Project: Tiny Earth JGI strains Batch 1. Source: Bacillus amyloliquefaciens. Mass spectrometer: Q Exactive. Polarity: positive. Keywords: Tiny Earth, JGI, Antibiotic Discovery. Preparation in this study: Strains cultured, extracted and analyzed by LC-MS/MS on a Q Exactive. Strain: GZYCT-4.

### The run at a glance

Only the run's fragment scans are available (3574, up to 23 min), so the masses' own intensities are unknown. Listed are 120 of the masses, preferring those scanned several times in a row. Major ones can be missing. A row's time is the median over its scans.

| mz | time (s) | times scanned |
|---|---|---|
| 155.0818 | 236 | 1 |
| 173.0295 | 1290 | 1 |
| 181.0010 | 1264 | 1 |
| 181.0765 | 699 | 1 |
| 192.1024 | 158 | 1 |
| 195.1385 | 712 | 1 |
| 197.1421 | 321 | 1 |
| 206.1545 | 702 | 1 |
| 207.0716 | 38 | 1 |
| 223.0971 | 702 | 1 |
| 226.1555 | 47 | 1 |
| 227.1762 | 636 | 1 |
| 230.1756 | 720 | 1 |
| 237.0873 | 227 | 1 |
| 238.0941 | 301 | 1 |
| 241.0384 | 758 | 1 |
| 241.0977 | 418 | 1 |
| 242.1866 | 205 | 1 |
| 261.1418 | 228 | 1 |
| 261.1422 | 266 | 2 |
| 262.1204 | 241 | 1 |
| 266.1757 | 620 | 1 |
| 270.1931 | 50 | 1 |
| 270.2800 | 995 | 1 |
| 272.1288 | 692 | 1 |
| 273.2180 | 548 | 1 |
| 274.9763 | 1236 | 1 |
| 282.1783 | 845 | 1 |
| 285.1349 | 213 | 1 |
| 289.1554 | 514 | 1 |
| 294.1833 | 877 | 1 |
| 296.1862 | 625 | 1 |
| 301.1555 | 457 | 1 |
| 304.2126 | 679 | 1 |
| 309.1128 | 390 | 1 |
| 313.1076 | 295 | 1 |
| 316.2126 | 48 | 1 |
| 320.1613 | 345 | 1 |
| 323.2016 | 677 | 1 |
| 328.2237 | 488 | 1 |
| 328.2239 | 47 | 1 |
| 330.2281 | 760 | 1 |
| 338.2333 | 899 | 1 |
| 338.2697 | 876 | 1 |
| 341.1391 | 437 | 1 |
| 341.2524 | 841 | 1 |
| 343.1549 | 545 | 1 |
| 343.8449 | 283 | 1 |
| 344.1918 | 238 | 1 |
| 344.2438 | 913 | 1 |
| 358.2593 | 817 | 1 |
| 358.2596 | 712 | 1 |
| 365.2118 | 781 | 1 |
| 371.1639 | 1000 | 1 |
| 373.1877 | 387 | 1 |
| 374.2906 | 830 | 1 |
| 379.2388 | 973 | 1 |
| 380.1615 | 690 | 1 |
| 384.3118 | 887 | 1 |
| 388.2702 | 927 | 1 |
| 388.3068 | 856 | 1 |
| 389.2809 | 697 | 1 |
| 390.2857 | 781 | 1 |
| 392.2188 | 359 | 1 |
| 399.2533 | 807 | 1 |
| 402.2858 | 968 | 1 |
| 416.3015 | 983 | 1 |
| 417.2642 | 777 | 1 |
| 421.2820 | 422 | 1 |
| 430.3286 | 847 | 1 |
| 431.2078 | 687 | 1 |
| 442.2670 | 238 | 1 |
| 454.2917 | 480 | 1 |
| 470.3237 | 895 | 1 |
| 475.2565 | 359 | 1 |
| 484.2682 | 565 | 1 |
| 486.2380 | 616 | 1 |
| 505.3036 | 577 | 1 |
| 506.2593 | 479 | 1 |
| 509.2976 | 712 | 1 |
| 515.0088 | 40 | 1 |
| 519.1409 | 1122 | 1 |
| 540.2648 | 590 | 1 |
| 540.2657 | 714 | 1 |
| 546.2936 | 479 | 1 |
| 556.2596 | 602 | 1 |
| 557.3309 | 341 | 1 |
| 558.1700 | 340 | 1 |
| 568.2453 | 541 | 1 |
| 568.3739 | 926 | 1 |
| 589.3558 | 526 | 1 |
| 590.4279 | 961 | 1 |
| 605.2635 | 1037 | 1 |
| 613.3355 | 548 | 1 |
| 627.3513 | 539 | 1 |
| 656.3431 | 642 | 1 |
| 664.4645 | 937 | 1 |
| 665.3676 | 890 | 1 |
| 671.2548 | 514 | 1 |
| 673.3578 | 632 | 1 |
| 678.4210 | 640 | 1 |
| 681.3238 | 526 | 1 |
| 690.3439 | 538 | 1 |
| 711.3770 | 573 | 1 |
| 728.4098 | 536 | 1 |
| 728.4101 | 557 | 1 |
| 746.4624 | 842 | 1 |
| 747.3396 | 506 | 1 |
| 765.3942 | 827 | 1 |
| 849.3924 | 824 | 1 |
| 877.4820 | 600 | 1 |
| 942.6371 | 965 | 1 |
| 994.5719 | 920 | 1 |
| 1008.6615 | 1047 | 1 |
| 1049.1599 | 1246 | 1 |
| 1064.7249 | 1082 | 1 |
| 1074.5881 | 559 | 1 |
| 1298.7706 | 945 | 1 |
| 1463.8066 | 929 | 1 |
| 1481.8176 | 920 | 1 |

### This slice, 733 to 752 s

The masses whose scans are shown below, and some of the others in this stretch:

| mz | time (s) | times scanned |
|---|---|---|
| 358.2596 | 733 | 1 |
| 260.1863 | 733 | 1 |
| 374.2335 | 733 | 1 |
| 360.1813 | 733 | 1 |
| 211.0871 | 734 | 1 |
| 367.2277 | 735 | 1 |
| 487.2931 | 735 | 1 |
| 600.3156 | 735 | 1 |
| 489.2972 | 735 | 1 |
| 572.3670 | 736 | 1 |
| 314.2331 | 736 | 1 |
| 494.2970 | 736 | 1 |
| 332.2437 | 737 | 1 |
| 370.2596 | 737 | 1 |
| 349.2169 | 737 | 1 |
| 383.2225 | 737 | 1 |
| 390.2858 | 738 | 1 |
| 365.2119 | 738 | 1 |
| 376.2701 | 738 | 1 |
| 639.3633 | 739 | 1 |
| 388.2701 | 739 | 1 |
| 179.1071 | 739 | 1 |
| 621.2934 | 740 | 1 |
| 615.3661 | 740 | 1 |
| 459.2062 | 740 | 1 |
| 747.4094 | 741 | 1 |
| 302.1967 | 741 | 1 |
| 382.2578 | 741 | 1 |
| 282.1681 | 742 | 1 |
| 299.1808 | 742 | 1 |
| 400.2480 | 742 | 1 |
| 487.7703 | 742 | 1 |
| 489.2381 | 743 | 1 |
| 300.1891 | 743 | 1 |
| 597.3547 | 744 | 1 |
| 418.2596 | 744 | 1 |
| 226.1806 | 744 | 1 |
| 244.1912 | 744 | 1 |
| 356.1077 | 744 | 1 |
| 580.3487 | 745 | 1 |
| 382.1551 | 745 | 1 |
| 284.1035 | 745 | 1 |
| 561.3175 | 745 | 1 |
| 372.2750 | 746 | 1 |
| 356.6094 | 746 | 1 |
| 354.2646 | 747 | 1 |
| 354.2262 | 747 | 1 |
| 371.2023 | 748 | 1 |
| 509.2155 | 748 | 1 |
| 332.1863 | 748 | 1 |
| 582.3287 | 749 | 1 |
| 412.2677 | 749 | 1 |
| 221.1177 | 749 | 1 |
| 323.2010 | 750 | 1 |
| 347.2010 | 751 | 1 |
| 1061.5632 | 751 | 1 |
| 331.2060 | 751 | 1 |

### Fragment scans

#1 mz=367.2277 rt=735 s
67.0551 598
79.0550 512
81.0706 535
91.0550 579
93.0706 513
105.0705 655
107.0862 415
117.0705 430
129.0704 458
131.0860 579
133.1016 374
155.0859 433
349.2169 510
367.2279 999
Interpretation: Composition C24H31O3+; not identified further.
Fragment ions: 367.2279: precursor; 349.2169: C24H29O2+; 155.0859: C12H11+; 133.1016: C10H13+; 131.0860: C10H11+; 129.0704: C10H9+; 117.0705: C9H9+; 107.0862: C8H11+; 105.0705: C8H9+; 93.0706: C7H9+; 91.0550: C7H7+; 81.0706: C6H9+; 79.0550: C6H7+; 67.0551: C5H7+

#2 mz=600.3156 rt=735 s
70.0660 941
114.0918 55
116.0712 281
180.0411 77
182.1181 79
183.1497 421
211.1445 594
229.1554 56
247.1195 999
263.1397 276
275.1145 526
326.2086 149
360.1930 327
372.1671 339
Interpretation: Tentative composition C29H42N7O7+.
Fragment ions: 372.1671: C18H22N5O4+; 360.1930: C19H26N3O4+; 326.2086: C16H28N3O4+; 263.1397: C14H19N2O3+; 229.1554: C11H21N2O3+; 211.1445: C11H19N2O2+; 183.1497: C10H19N2O+; 182.1181: C10H16NO2+; 180.0411: C7H6N3O3+; 116.0712: C5H10NO2+; 114.0918: C6H12NO+; 70.0660: C4H8N+

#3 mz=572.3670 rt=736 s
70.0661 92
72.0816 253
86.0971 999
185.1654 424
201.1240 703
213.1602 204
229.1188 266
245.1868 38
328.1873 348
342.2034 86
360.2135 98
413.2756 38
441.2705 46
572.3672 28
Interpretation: C27H50N5O8+; most likely C27H49N5O8 as [M+H]+. No structure assigned.
Fragment ions: 572.3672: precursor; 360.2135: C16H30N3O6+; 342.2034: C16H28N3O5+; 328.1873: C15H26N3O5+; 229.1188: C10H17N2O4+; 213.1602: C11H21N2O2+; 201.1240: C9H17N2O3+; 185.1654: C10H21N2O+; 86.0971: C5H12N+; 72.0816: C4H10N+; 70.0661: C4H8N+

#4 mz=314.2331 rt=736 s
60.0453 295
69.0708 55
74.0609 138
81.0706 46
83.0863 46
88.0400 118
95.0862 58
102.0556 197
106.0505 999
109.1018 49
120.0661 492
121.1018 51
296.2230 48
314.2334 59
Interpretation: Composition C17H32NO4+; not identified further. Class: Carboxylic acids and derivatives.
Fragment ions: 314.2334: precursor; 296.2230: C17H30NO3+; 121.1018: C9H13+; 120.0661: C4H10NO3+; 109.1018: C8H13+; 106.0505: C3H8NO3+; 102.0556: C4H8NO2+; 95.0862: C7H11+; 88.0400: C3H6NO2+; 83.0863: C6H11+; 81.0706: C6H9+; 74.0609: C3H8NO+; 69.0708: C5H9+; 60.0453: C2H6NO+

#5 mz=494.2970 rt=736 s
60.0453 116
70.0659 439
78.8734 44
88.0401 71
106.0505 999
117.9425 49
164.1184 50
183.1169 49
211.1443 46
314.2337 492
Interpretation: Tentative composition C23H44NO10+.
Fragment ions: 314.2337: C17H32NO4+; 183.1169: C14H15+; 106.0505: C3H8NO3+; 88.0401: C3H6NO2+; 70.0659: C4H8N+; 60.0453: C2H6NO+

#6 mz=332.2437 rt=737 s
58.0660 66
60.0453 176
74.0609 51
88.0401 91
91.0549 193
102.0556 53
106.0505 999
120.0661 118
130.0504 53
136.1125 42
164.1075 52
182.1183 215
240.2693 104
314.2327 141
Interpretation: C17H34NO5+; most likely C17H33NO5 as [M+H]+. No structure assigned.
Fragment ions: 182.1183: C10H16NO2+; 164.1075: C10H14NO+; 136.1125: C9H14N+; 130.0504: C5H8NO3+; 120.0661: C4H10NO3+; 106.0505: C3H8NO3+; 102.0556: C4H8NO2+; 91.0549: C7H7+; 88.0401: C3H6NO2+; 74.0609: C3H8NO+; 60.0453: C2H6NO+; 58.0660: C3H8N+

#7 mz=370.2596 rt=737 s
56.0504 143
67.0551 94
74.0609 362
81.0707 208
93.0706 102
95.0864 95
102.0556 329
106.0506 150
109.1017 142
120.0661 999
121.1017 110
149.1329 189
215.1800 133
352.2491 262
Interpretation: C20H36NO5+; most likely C20H35NO5 as [M+H]+. No structure assigned. Class: Carboxylic acids and derivatives.
Fragment ions: 352.2491: C20H34NO4+; 149.1329: C11H17+; 121.1017: C9H13+; 120.0661: C4H10NO3+; 109.1017: C8H13+; 106.0506: C3H8NO3+; 102.0556: C4H8NO2+; 95.0864: C7H11+; 93.0706: C7H9+; 81.0707: C6H9+; 74.0609: C3H8NO+; 67.0551: C5H7+; 56.0504: C3H6N+

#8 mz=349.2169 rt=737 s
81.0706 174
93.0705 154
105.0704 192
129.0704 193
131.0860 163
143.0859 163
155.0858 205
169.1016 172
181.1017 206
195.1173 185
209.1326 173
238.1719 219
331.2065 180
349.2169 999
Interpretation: Composition C24H29O2+; not identified further.
Fragment ions: 349.2169: precursor; 331.2065: C24H27O+; 238.1719: C18H22+•; 209.1326: C16H17+; 195.1173: C15H15+; 181.1017: C14H13+; 169.1016: C13H13+; 155.0858: C12H11+; 143.0859: C11H11+; 131.0860: C10H11+; 129.0704: C10H9+; 105.0704: C8H9+; 93.0705: C7H9+; 81.0706: C6H9+

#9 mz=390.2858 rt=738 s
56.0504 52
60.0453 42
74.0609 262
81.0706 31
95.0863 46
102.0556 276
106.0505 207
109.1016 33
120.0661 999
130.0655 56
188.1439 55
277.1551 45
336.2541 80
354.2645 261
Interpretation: C20H40NO6+; most likely C20H39NO6 as [M+H]+. No structure assigned.
Fragment ions: 354.2645: C20H36NO4+; 336.2541: C20H34NO3+; 188.1439: C13H18N+; 130.0655: C9H8N+; 120.0661: C4H10NO3+; 106.0505: C3H8NO3+; 102.0556: C4H8NO2+; 95.0863: C7H11+; 74.0609: C3H8NO+; 60.0453: C2H6NO+; 56.0504: C3H6N+

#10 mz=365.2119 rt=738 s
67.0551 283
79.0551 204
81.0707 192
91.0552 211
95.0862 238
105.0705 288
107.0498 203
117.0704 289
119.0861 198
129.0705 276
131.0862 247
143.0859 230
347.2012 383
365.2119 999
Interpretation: Composition C24H29O3+; not identified further.
Fragment ions: 365.2119: precursor; 347.2012: C24H27O2+; 143.0859: C11H11+; 131.0862: C10H11+; 129.0705: C10H9+; 119.0861: C9H11+; 117.0704: C9H9+; 107.0498: C7H7O+; 105.0705: C8H9+; 95.0862: C7H11+; 91.0552: C7H7+; 81.0707: C6H9+; 79.0551: C6H7+; 67.0551: C5H7+

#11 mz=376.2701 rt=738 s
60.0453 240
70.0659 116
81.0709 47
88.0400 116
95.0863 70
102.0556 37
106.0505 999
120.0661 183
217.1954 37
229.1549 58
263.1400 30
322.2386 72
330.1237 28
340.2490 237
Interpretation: C19H38NO6+; most likely C19H37NO6 as [M+H]+. No structure assigned. Class: Fatty Acyls.
Possible structures for C19H37NO6 [M+H]+ (probability): O=C(CCCCCCCC(O)CCCCCCCO)NC(CO)C(=O)O (in silico) 9%; O=C(CCCCCCCCC(O)CCCCCCO)NC(CO)C(=O)O (in silico) 8%; other 83%
Fragment ions: 340.2490: C19H34NO4+; 322.2386: C19H32NO3+; 120.0661: C4H10NO3+; 106.0505: C3H8NO3+; 95.0863: C7H11+; 88.0400: C3H6NO2+; 81.0709: C6H9+; 70.0659: C4H8N+; 60.0453: C2H6NO+

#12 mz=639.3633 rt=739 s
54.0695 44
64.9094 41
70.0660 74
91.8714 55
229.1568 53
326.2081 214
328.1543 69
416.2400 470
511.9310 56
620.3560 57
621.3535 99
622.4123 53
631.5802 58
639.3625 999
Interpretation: Mass differences fit H2O to 621.3535. Ranked ion formulas (unconfirmed): C34H52N2NaO8+ 0.59. Top candidate: [M+Na]+ of C34H52N2O8. Under C34H52N2NaO8+: fragments: 621.3535 C34H50N2NaO7+, 328.1543 C17H23NNaO4+, 229.1568 C14H22NaO+, 70.0660 C4H8N+.

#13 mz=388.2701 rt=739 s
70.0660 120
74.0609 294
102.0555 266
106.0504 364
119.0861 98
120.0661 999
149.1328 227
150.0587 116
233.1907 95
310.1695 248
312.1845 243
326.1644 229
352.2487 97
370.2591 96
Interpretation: C20H38NO6+; most likely C20H37NO6 as [M+H]+. No structure assigned.
Fragment ions: 370.2591: C20H36NO5+; 352.2487: C20H34NO4+; 149.1328: C11H17+; 120.0661: C4H10NO3+; 119.0861: C9H11+; 106.0504: C3H8NO3+; 102.0555: C4H8NO2+; 74.0609: C3H8NO+; 70.0660: C4H8N+

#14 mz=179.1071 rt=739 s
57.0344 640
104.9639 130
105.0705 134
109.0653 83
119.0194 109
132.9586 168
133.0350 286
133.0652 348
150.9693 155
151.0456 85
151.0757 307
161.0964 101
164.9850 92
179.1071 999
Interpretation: C11H15O2+; most likely C11H14O2 as [M+H]+. No structure assigned.
Fragment ions: 179.1071: precursor; 161.0964: C11H13O+; 151.0757: C9H11O2+; 133.0652: C9H9O+; 109.0653: C7H9O+; 105.0705: C8H9+; 57.0344: C3H5O+

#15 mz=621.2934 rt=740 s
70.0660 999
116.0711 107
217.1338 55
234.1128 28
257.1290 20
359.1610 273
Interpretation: Tentative composition C33H41N4O8+. This spectrum alone may not be enough to confirm it.
Fragment ions: 359.1610: C19H23N2O5+; 217.1338: C13H17N2O+; 116.0711: C5H10NO2+; 70.0660: C4H8N+

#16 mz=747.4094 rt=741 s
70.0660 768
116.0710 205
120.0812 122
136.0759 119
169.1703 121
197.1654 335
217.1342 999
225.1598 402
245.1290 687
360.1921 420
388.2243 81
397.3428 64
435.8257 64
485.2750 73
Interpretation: By mass alone: 169.1703 C10H21N2+, 136.0759 C8H10NO+, 120.0812 C8H10N+, 116.0710 C5H10NO2+.

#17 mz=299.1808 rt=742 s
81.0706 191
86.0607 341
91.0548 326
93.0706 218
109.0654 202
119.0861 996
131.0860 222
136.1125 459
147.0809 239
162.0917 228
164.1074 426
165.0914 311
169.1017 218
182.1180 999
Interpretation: By mass alone: 169.1017 C13H13+, 164.1074 C10H14NO+, 136.1125 C9H14N+, 119.0861 C9H11+, 109.0654 C7H9O+, 93.0706 C7H9+, 91.0548 C7H7+, 86.0607 C4H8NO+, 81.0706 C6H9+. Possible markers: 91.0548 (benzyl or tropylium).

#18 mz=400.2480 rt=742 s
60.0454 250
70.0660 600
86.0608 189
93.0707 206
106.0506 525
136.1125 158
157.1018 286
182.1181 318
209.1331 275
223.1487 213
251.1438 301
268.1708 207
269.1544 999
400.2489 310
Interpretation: By mass alone: 157.1018 C12H13+, 136.1125 C9H14N+, 106.0506 C3H8NO3+, 93.0707 C7H9+, 86.0608 C4H8NO+.

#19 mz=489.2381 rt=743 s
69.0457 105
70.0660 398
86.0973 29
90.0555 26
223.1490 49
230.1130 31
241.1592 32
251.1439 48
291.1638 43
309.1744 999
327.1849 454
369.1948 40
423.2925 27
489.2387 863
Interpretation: Mass differences fit C6H10O5 to 327.1849, C6H12O6 to 309.1744.

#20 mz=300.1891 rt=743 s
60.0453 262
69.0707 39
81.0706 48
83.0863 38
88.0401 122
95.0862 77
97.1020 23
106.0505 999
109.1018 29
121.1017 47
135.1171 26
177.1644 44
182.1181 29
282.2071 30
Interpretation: By mass alone: 106.0505 C3H8NO3+, 95.0862 C7H11+, 88.0401 C3H6NO2+.

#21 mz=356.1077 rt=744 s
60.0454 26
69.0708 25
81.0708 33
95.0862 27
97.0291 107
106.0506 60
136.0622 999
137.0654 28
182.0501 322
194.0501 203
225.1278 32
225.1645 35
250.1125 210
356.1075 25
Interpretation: By mass alone: 136.0622 C5H6N5+, 106.0506 C3H8NO3+, 97.0291 C5H5O2+. Possible markers: 136.0622 (protonated adenine).

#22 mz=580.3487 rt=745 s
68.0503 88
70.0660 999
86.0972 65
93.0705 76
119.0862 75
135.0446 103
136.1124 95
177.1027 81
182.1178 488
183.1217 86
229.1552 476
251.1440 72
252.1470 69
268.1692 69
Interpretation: Tentative composition C34H47N2O6+. The selected precursor is its M+1 isotope peak.

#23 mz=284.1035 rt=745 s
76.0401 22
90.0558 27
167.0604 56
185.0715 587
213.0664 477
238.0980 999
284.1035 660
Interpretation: C15H14N3O3+; most likely C15H13N3O3 as [M+H]+. No structure assigned.
Possible structures for C15H13N3O3 [M+H]+ (probability): 2-(9H-pyrido[3,4-b]indole-3-carbonylamino)propanoic acid, CC(NC(=O)c1cc2c(cn1)[nH]c1ccccc12)C(=O)O 29%; CC(NC(=O)c1nccc2c1[nH]c1ccccc12)C(=O)O (in silico) 15%; other 56%
Fragment ions: 284.1035: precursor; 238.0980: C14H12N3O+; 213.0664: C12H9N2O2+; 185.0715: C11H9N2O+; 167.0604: C11H7N2+

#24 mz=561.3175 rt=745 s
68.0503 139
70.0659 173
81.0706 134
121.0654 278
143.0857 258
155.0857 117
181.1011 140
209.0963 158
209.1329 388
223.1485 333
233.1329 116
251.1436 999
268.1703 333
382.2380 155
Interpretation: By mass alone: 155.0857 C12H11+, 143.0857 C11H11+, 121.0654 C8H9O+, 81.0706 C6H9+. Ranked ion formulas (unconfirmed): C30H45N2O8+ 0.10.

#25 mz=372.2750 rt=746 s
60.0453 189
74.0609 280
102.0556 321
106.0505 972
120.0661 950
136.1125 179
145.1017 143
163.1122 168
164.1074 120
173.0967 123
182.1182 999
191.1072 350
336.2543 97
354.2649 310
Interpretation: C20H38NO5+; most likely C20H37NO5 as [M+H]+. No structure assigned. Class: Carboxylic acids and derivatives.
Fragment ions: 354.2649: C20H36NO4+; 336.2543: C20H34NO3+; 191.1072: C12H15O2+; 182.1182: C10H16NO2+; 173.0967: C12H13O+; 164.1074: C10H14NO+; 163.1122: C11H15O+; 145.1017: C11H13+; 136.1125: C9H14N+; 120.0661: C4H10NO3+; 106.0505: C3H8NO3+; 102.0556: C4H8NO2+; 74.0609: C3H8NO+; 60.0453: C2H6NO+

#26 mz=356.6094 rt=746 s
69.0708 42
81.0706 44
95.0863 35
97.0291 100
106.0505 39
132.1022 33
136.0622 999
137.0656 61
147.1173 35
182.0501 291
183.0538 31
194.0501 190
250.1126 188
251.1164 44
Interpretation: By mass alone: 136.0622 C5H6N5+, 97.0291 C5H5O2+. Possible markers: 136.0622 (protonated adenine).

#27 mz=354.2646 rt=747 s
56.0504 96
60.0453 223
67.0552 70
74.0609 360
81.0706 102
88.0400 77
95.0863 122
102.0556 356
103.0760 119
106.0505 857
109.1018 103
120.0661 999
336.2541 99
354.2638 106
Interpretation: Composition C20H36NO4+; not identified further. Class: Carboxylic acids and derivatives.
Fragment ions: 354.2638: precursor; 336.2541: C20H34NO3+; 120.0661: C4H10NO3+; 109.1018: C8H13+; 106.0505: C3H8NO3+; 103.0760: C5H11O2+; 102.0556: C4H8NO2+; 95.0863: C7H11+; 88.0400: C3H6NO2+; 81.0706: C6H9+; 74.0609: C3H8NO+; 67.0552: C5H7+; 60.0453: C2H6NO+; 56.0504: C3H6N+

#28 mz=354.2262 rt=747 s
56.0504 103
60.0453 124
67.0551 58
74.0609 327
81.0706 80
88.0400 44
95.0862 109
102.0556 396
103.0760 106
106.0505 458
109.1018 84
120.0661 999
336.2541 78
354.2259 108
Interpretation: By mass alone: 120.0661 C4H10NO3+, 109.1018 C8H13+, 106.0505 C3H8NO3+, 103.0760 C5H11O2+, 102.0556 C4H8NO2+, 95.0862 C7H11+, 81.0706 C6H9+. Ranked ion formulas (unconfirmed): C17H31F3NO3+ 0.15.

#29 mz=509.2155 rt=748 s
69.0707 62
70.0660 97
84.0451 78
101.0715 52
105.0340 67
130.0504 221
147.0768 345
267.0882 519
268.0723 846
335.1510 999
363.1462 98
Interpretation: Tentative composition C25H29N6O6+.
Possible structures for C25H28N6O6 [M+H]+ (probability): CCC(C)C(NC(=O)c1cccc2nc3c(C(N)=O)cccc3nc12)C(=O)NC(CCC(N)=O)C(=O)O (in silico) 20%; other 80%
Fragment ions: 363.1462: C20H19N4O3+; 268.0723: C14H10N3O3+; 147.0768: C5H11N2O3+; 130.0504: C5H8NO3+; 105.0340: C7H5O+; 101.0715: C4H9N2O+; 84.0451: C4H6NO+; 70.0660: C4H8N+; 69.0707: C5H9+

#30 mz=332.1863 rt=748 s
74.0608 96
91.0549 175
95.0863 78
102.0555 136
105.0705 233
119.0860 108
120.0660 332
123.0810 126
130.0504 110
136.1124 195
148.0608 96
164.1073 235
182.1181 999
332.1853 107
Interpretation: Composition C19H26NO4+; not identified further.
Fragment ions: 332.1853: precursor; 182.1181: C10H16NO2+; 164.1073: C10H14NO+; 148.0608: C5H10NO4+; 136.1124: C9H14N+; 130.0504: C5H8NO3+; 123.0810: C8H11O+; 120.0660: C4H10NO3+; 119.0860: C9H11+; 105.0705: C8H9+; 102.0555: C4H8NO2+; 95.0863: C7H11+; 91.0549: C7H7+; 74.0608: C3H8NO+

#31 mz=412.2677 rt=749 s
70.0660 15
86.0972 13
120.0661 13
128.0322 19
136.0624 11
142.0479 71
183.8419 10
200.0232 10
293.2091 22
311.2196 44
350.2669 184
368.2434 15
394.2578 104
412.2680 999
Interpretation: Tentative composition C20H39NNaO6+.
Possible structures for C20H39NO6 [M+Na]+ (probability): sphingofungin B, CCCCCCC(O)CCCCCCC=CC(O)C(O)C(O)C(N)C(=O)O 34%; other 66%
Fragment ions: 412.2680: precursor; 394.2578: C20H37NNaO5+; 368.2434: C18H35NNaO5+; 350.2669: C19H37NNaO3+; 311.2196: C16H32NaO4+; 293.2091: C16H30NaO3+; 142.0479: C4H9NNaO3+; 128.0322: C3H7NNaO3+; 120.0661: C4H10NO3+; 86.0972: C5H12N+; 70.0660: C4H8N+

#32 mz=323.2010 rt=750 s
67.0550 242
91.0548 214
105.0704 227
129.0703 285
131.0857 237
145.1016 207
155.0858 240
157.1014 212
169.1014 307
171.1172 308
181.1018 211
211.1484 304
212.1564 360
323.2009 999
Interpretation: Composition C22H27O2+; not identified further.
Fragment ions: 323.2009: precursor; 212.1564: C16H20+•; 211.1484: C16H19+; 181.1018: C14H13+; 171.1172: C13H15+; 169.1014: C13H13+; 157.1014: C12H13+; 155.0858: C12H11+; 145.1016: C11H13+; 131.0857: C10H11+; 129.0703: C10H9+; 105.0704: C8H9+; 91.0548: C7H7+; 67.0550: C5H7+

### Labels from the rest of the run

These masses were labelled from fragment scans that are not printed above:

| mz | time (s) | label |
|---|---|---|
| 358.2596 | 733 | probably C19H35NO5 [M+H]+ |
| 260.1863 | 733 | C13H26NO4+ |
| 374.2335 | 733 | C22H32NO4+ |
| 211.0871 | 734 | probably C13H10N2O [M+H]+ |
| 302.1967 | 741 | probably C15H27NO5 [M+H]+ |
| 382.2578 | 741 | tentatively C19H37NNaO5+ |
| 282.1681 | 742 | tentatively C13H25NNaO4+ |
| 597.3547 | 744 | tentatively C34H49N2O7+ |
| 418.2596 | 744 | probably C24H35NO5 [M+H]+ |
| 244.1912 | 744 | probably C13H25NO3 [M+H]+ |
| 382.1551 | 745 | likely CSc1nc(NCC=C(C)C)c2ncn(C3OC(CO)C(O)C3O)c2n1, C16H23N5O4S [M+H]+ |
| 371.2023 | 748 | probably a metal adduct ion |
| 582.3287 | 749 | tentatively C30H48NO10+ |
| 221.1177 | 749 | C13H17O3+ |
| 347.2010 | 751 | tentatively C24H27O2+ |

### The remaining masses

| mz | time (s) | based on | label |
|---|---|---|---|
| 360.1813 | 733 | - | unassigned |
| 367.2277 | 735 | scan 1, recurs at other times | C24H31O3+ (perhaps background, or a peak's tail) |
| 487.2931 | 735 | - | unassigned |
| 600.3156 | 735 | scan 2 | tentatively C29H42N7O7+ |
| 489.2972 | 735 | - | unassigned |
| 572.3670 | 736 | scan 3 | probably C27H49N5O8 [M+H]+ |
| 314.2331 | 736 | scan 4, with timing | probably [M+H-H2O]+ of the molecule that gives 332.2437 (C17H33NO5) |
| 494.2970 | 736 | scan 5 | tentatively C23H44NO10+ |
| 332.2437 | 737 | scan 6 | probably C17H33NO5 [M+H]+ |
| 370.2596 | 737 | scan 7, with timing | probably [M+H-H2O]+ of the molecule that gives 388.2701 (C20H37NO6) |
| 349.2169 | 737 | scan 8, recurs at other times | C24H29O2+ (perhaps background, or a peak's tail) |
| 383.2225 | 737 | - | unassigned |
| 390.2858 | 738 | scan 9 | probably C20H39NO6 [M+H]+ |
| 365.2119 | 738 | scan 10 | C24H29O3+ |
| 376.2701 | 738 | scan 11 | probably C19H37NO6 [M+H]+ |
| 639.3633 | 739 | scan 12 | unassigned |
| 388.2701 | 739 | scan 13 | probably C20H37NO6 [M+H]+ |
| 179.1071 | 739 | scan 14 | probably C11H14O2 [M+H]+ |
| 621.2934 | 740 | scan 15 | tentatively C33H41N4O8+ |
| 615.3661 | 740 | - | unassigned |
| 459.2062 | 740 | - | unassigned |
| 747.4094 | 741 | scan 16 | unassigned |
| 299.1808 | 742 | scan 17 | unassigned |
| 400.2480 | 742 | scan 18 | unassigned |
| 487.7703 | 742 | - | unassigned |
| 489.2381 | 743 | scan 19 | unassigned |
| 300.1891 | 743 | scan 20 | unassigned |
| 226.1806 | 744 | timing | probably [M+H-H2O]+ of the molecule that gives 244.1912 (C13H25NO3) |
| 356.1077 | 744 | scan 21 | unassigned |
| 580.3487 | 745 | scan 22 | perhaps an isotope peak of C34H47N2O6+ |
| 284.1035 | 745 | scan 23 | probably C15H13N3O3 [M+H]+ |
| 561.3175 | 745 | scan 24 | unassigned |
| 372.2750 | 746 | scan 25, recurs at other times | probably C20H37NO5 [M+H]+ (perhaps background, or a peak's tail) |
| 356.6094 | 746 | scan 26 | unassigned |
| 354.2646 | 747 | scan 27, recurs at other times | C20H36NO4+ (perhaps background, or a peak's tail) |
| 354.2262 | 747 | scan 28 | unassigned |
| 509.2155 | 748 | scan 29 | tentatively C25H29N6O6+ |
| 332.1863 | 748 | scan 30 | C19H26NO4+ |
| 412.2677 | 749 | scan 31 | tentatively C20H39NNaO6+ |
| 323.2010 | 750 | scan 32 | C22H27O2+ |
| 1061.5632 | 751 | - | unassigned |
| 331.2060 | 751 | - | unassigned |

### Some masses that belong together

- At 737 s, 2 masses probably come from one molecule, C17H33NO5: 332.2437 [M+H]+ and 314.2331 [M+H-H2O]+.
- At 739 s, 2 masses probably come from one molecule, C20H37NO6: 388.2701 [M+H]+ and 370.2596 [M+H-H2O]+.
- At 744 s, 2 masses probably come from one molecule, C13H25NO3: 244.1912 [M+H]+ and 226.1806 [M+H-H2O]+.